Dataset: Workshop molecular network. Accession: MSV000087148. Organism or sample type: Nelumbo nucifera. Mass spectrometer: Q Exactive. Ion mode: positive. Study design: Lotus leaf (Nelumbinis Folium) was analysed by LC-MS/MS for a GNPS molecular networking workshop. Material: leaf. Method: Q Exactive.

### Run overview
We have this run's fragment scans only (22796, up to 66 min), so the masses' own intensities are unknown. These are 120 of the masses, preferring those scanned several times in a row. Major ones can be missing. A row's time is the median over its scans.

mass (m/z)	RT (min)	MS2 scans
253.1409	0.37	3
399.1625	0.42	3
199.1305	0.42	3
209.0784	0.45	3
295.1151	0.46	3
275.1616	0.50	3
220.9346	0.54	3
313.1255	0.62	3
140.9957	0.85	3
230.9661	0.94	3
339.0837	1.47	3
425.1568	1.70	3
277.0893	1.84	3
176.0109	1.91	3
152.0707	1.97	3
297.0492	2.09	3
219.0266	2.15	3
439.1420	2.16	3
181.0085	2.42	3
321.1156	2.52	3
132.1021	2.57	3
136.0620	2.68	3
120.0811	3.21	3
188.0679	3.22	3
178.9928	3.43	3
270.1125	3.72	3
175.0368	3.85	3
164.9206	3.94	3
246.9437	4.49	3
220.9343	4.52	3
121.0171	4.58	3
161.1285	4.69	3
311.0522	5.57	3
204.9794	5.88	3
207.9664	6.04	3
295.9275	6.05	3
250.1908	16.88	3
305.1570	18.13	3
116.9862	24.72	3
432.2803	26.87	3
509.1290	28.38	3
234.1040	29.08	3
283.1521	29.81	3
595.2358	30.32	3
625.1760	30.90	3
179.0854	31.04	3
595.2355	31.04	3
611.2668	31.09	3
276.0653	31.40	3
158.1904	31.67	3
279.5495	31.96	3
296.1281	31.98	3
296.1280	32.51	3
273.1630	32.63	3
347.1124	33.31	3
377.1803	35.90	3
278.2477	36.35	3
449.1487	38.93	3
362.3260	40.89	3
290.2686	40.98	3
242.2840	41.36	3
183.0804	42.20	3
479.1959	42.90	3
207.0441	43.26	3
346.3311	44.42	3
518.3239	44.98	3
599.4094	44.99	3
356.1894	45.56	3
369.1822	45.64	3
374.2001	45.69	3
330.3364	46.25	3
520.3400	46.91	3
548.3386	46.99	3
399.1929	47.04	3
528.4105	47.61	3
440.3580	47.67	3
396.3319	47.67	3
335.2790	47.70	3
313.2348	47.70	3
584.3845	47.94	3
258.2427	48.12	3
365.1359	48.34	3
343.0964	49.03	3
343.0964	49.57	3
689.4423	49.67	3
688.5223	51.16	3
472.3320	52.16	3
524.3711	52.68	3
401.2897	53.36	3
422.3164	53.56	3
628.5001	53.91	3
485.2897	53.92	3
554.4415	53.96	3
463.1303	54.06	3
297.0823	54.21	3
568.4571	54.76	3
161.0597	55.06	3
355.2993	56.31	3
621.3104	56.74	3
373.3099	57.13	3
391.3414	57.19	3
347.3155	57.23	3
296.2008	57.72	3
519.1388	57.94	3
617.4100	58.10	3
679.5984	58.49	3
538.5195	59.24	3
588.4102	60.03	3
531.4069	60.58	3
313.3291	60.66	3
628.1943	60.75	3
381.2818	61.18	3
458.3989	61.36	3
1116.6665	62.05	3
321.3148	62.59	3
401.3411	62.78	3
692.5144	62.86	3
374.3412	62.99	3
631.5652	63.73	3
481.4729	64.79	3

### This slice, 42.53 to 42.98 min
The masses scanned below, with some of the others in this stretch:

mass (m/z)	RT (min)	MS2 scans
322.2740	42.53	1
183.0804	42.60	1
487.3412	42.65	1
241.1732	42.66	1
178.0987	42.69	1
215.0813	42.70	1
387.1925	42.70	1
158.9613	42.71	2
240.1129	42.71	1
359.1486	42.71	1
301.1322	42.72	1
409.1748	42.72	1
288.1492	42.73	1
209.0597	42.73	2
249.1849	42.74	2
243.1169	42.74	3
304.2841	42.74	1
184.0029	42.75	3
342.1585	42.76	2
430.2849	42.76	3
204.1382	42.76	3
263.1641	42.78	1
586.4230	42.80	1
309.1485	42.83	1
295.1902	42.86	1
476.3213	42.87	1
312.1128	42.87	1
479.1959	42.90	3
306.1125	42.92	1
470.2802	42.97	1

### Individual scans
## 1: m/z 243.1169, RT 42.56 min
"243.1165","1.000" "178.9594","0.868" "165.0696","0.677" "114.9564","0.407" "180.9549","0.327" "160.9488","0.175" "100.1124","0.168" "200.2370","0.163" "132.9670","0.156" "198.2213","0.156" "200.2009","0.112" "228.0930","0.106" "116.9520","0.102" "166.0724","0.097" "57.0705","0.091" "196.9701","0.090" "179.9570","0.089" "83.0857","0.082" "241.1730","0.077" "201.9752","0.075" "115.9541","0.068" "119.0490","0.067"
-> Tentative composition C19H15+. This spectrum alone may not be enough to confirm it. Much of the strong signal is not assigned to this ion.

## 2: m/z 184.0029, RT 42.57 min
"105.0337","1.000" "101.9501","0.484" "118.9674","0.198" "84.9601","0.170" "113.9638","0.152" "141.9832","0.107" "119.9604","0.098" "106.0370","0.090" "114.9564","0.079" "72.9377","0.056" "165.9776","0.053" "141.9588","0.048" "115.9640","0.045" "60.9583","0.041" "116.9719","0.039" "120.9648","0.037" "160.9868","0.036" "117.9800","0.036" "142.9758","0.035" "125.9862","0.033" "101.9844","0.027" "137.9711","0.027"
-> Likely inorganic or metal-containing ion.

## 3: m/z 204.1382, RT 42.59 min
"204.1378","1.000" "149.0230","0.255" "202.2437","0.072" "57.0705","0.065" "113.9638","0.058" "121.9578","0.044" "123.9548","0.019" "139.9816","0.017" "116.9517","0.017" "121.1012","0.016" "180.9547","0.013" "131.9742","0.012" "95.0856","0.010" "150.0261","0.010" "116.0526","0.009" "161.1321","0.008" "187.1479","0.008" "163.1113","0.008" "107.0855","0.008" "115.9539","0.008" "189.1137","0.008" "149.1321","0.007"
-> Tentative composition C13H18NO+.

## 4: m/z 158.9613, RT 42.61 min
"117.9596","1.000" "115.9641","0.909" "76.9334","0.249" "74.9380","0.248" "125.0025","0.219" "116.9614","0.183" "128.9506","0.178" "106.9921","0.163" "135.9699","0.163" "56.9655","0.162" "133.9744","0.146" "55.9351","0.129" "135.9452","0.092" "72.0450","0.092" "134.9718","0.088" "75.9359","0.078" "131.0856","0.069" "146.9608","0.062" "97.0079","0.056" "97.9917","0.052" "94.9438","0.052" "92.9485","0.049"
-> Likely salt cluster ion.

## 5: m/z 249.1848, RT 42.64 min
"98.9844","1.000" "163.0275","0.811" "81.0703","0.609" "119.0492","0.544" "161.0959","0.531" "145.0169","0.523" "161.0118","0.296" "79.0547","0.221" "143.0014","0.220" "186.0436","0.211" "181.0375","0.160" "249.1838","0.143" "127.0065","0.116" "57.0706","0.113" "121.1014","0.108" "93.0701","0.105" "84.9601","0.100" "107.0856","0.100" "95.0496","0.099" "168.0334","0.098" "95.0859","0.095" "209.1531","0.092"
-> Likely formula C16H24O2 ([M+H]+, ion C16H25O2+). Much of the strong signal is not assigned to this ion.

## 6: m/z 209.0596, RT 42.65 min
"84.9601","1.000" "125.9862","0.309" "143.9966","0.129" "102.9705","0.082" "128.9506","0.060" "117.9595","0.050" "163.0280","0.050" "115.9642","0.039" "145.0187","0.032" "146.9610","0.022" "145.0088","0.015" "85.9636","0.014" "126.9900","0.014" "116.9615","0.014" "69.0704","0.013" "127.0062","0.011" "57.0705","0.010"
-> Reads as calcium adduct ion (CaC8H13N2O2+).

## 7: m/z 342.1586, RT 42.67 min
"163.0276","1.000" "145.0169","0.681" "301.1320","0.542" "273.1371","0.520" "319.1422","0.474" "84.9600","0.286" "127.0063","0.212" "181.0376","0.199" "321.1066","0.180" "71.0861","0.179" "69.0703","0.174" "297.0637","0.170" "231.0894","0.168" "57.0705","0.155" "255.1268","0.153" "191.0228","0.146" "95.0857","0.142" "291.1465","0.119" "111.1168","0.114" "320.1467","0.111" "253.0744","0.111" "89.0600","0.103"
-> Likely metal adduct ion.

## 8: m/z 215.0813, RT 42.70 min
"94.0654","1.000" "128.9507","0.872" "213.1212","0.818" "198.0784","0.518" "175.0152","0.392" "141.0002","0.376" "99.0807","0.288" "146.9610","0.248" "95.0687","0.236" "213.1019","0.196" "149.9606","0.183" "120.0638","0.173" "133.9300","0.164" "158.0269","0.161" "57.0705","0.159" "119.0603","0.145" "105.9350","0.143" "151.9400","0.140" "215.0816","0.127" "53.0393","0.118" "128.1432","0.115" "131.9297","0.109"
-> Tentative composition C12H11N2O2+. Much of the strong signal is not assigned to this ion.

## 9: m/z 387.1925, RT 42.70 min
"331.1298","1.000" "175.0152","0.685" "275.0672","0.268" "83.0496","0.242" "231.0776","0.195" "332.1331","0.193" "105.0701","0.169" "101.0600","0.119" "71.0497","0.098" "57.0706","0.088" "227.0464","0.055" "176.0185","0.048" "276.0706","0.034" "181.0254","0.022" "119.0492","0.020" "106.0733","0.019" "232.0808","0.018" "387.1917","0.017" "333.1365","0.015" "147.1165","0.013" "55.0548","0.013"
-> Tentative composition C21H27N2O5+.
Peak formulas, by exact mass:
57.0706 C4H9+
71.0497 C4H7O+
83.0496 C5H7O+
101.0600 C5H9O2+
105.0701 C8H9+
231.0776 C12H11N2O3+
275.0672 C13H11N2O5+
331.1298 C17H19N2O5+
387.1917 precursor

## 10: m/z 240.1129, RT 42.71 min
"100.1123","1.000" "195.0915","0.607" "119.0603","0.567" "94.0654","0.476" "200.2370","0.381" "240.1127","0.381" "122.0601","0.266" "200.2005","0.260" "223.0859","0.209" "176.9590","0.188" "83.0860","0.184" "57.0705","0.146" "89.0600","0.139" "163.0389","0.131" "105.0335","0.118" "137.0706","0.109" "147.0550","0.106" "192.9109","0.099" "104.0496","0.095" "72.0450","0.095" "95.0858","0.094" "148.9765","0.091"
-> Likely formula C14H13N3O ([M+H]+, ion C14H14N3O+).
Peak formulas, by exact mass:
57.0705 C4H9+
72.0450 C3H6NO+
94.0654 C6H8N+
104.0496 C7H6N+
105.0335 C7H5O+
119.0603 C7H7N2+
122.0601 C7H8NO+
137.0706 C7H9N2O+
147.0550 C8H7N2O+
195.0915 C13H11N2+
223.0859 C14H11N2O+
240.1127 precursor

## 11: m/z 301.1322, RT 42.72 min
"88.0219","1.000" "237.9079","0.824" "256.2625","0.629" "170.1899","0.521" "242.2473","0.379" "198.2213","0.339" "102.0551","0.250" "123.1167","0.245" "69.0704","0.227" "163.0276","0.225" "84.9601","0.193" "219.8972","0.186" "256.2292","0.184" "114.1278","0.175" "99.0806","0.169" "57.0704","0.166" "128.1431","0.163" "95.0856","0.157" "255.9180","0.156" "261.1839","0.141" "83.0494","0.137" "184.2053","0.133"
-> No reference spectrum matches. No formula scored well. Fragments with one fitting formula: 128.1431 C8H18N+, 123.1167 C9H15+, 114.1278 C7H16N+, 102.0551 C4H8NO2+, 99.0806 C6H11O+, 95.0856 C7H11+, 83.0494 C5H7O+, 69.0704 C5H9+, 57.0704 C4H9+.

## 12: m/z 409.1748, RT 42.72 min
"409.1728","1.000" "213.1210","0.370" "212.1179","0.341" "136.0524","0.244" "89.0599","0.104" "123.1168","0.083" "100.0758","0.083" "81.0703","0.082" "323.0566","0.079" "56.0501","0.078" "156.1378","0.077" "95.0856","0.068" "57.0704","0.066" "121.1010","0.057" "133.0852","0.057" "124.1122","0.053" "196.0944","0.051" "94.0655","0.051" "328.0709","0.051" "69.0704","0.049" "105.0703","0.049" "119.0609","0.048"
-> Tentative composition C21H26N2NaO5+. Another ion of the same compound would help confirm this.
Peak formulas, by exact mass:
56.0501 C3H6N+
57.0704 C4H9+
69.0704 C5H9+
81.0703 C6H9+
94.0655 C6H8N+
95.0856 C7H11+
100.0758 C5H10NO+
105.0703 C8H9+
119.0609 C7H7N2+
121.1010 C9H13+
123.1168 C9H15+
124.1122 C8H14N+
136.0524 C8H8O2+•
156.1378 C9H18NO+
196.0944 C8H15NNaO3+
212.1179 C13H17NaO+•
213.1210 C8H18N2NaO3+
409.1728 precursor

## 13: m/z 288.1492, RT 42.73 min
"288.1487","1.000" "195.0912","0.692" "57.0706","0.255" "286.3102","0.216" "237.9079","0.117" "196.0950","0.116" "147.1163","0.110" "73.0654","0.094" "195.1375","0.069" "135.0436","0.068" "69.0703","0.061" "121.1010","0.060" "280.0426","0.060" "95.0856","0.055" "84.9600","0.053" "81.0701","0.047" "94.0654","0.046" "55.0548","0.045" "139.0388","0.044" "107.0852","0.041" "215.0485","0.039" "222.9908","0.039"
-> [M+H]+ of C19H17N3; a weak lead is C.I. Basic Red 9, N=C1C=CC(=C(c2ccc(N)cc2)c2ccc(N)cc2)C=C1 or something close to it.
Possible structures for C19H17N3 [M+H]+ (probability):
C.I. Basic Red 9, N=C1C=CC(=C(c2ccc(N)cc2)c2ccc(N)cc2)C=C1 (0.18)
N=C1C=CC(=C(c2cccc(N)c2)c2cccc(N)c2)C=C1 (0.09)
not listed (0.73)
Peak formulas, by exact mass:
55.0548 C4H7+
57.0706 C4H9+
69.0703 C5H9+
81.0701 C6H9+
94.0654 C6H8N+
95.0856 C7H11+
107.0852 C8H11+
121.1010 C9H13+
195.0912 C13H11N2+
288.1487 precursor

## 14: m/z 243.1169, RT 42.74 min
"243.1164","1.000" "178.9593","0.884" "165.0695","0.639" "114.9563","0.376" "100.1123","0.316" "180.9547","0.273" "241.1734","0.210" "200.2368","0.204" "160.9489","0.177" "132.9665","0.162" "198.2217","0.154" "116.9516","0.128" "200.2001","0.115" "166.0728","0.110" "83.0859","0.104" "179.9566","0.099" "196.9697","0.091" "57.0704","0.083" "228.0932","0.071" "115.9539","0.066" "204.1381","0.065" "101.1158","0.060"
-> Tentative composition C19H15+. This spectrum alone may not be enough to confirm it. Much of the strong signal is not assigned to this ion.

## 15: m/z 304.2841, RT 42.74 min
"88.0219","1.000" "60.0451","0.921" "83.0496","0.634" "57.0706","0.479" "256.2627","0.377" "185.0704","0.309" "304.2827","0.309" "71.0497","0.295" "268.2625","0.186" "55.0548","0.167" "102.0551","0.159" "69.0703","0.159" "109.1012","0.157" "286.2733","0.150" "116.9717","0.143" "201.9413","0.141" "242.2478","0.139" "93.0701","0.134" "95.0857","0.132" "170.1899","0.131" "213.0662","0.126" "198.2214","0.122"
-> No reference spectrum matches. No formula scored well. Mass differences fit H2O to 286.2733, 2 H2O to 268.2625. Fragments with one fitting formula: 102.0551 C4H8NO2+, 95.0857 C7H11+, 93.0701 C7H9+, 83.0496 C5H7O+, 71.0497 C4H7O+, 69.0703 C5H9+.

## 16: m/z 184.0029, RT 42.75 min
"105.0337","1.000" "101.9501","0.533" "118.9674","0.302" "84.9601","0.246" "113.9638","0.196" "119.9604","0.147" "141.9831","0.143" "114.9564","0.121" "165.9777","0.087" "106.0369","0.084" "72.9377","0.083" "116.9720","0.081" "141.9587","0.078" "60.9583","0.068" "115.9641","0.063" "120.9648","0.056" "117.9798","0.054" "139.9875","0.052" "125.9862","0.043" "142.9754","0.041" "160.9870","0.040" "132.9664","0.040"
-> Likely inorganic or metal-containing ion.

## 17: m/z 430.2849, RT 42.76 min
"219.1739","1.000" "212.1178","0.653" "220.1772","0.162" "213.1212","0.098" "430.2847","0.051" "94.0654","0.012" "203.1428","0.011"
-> Tentative composition C28H36N3O+.
Possible structures for C28H35N3O [M+H]+ (probability):
CC(C)(C)c1cc(CNC(=Nc2ccccc2)Nc2ccccc2)cc(C(C)(C)C)c1O (in silico) (0.13)
not listed (0.87)
Peak formulas, by exact mass:
212.1178 C13H14N3+
219.1739 C15H23O+
430.2847 precursor

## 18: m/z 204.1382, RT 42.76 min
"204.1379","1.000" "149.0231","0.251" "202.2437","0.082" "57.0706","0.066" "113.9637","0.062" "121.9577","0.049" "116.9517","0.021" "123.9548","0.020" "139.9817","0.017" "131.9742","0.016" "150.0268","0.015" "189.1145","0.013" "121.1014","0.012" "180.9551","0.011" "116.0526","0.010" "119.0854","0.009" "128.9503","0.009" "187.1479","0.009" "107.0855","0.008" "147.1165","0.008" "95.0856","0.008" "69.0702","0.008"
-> Tentative composition C13H18NO+.

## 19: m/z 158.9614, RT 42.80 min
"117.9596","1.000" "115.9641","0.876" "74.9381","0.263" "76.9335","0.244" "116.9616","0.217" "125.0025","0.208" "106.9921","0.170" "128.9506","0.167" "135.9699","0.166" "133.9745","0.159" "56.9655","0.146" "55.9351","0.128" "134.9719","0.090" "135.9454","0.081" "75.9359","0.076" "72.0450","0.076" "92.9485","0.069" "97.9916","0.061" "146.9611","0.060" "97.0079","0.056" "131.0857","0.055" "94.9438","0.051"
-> Likely salt cluster ion.

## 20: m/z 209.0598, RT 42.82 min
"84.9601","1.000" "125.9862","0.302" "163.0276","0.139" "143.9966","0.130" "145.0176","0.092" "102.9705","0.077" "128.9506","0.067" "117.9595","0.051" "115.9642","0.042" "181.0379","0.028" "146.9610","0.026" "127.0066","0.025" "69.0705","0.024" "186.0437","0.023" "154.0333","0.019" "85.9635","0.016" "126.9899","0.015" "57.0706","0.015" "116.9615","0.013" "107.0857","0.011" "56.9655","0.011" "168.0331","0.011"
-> Reads as calcium adduct ion (CaC8H13N2O2+).

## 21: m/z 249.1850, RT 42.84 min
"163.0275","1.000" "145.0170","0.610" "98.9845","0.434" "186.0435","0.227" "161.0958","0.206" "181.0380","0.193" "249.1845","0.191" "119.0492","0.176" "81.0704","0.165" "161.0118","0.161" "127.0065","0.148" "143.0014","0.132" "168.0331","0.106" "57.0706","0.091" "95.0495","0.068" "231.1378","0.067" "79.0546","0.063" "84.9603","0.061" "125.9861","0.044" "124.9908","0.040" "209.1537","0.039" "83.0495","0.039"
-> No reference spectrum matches. No formula scored well. Fragments with one fitting formula: 161.0958 C11H13O+, 95.0495 C6H7O+, 81.0704 C6H9+, 79.0546 C6H7+.

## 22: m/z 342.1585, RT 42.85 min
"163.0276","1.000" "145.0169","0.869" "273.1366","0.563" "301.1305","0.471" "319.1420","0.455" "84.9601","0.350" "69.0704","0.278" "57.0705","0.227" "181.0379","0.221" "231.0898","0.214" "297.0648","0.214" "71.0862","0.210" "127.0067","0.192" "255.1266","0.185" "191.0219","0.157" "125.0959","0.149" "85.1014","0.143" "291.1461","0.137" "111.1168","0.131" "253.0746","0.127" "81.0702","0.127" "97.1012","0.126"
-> Likely metal adduct ion.

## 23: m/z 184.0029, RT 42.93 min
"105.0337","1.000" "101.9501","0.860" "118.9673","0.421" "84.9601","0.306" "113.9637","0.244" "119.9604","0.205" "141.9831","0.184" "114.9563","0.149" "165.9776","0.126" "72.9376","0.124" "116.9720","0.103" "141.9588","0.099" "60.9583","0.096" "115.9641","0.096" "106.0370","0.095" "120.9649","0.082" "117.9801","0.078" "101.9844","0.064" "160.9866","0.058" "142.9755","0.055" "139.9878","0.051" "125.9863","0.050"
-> Likely inorganic or metal-containing ion.

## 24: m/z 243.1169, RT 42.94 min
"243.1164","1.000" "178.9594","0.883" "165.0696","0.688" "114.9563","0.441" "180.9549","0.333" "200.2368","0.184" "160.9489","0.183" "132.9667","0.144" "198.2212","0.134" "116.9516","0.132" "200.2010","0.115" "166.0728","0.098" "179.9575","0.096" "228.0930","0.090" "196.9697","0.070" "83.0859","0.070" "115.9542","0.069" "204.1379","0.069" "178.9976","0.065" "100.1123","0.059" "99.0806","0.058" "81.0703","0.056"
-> Tentative composition C19H15+. This spectrum alone may not be enough to confirm it. Much of the strong signal is not assigned to this ion.

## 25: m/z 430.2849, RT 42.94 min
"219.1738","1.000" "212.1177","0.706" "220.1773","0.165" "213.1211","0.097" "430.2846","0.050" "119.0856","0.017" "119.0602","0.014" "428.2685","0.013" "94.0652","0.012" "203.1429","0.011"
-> Tentative composition C28H36N3O+.
Possible structures for C28H35N3O [M+H]+ (probability):
CC(C)(C)c1cc(CNC(=Nc2ccccc2)Nc2ccccc2)cc(C(C)(C)C)c1O (in silico) (0.13)
not listed (0.87)
Peak formulas, by exact mass:
212.1177 C13H14N3+
219.1738 C15H23O+
430.2846 precursor

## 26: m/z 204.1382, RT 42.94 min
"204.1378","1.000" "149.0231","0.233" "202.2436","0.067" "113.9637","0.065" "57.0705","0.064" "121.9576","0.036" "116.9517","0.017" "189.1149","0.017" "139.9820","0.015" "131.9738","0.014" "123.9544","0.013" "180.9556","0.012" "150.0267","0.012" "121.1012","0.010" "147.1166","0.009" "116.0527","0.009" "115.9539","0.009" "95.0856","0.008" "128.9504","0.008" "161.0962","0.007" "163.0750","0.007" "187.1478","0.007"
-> Tentative composition C13H18NO+.

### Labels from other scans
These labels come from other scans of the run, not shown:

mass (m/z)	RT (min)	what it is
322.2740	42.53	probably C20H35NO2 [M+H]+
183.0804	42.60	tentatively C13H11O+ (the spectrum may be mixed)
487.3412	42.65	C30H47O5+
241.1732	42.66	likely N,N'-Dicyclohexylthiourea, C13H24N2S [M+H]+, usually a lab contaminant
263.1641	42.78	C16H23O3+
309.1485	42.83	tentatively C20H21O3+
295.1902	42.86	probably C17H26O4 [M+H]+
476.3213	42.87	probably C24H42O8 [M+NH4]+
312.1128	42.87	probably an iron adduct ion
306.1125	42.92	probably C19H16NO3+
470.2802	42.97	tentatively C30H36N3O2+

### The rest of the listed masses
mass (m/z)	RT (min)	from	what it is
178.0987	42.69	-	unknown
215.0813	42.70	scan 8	tentatively C12H11N2O2+ (the spectrum may be mixed)
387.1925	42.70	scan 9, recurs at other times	tentatively C21H27N2O5+ (perhaps background, or a peak's tail)
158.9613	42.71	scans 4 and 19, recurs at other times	probably a salt cluster ion (perhaps background, or a peak's tail)
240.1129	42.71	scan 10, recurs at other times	probably C14H13N3O [M+H]+ (perhaps background, or a peak's tail)
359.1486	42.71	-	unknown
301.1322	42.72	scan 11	unknown
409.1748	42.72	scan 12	tentatively C21H26N2NaO5+
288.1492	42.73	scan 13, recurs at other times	tentatively C.I. Basic Red 9 or an isomer, C19H17N3 [M+H]+, usually a lab contaminant (perhaps background, or a peak's tail)
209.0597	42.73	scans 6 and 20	probably a calcium adduct ion
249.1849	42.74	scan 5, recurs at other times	probably C16H24O2 [M+H]+ (the spectrum may be mixed) (perhaps background, or a peak's tail)
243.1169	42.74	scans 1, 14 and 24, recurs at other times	tentatively C19H15+ (the spectrum may be mixed) (perhaps background, or a peak's tail)
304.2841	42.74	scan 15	unknown
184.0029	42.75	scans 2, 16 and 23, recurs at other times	probably an inorganic or metal-containing ion (perhaps background, or a peak's tail)
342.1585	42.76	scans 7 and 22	probably a metal adduct ion
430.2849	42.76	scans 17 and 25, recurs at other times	tentatively C28H36N3O+ (perhaps background, or a peak's tail)
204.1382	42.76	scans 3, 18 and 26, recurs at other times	tentatively C13H18NO+ (perhaps background, or a peak's tail)
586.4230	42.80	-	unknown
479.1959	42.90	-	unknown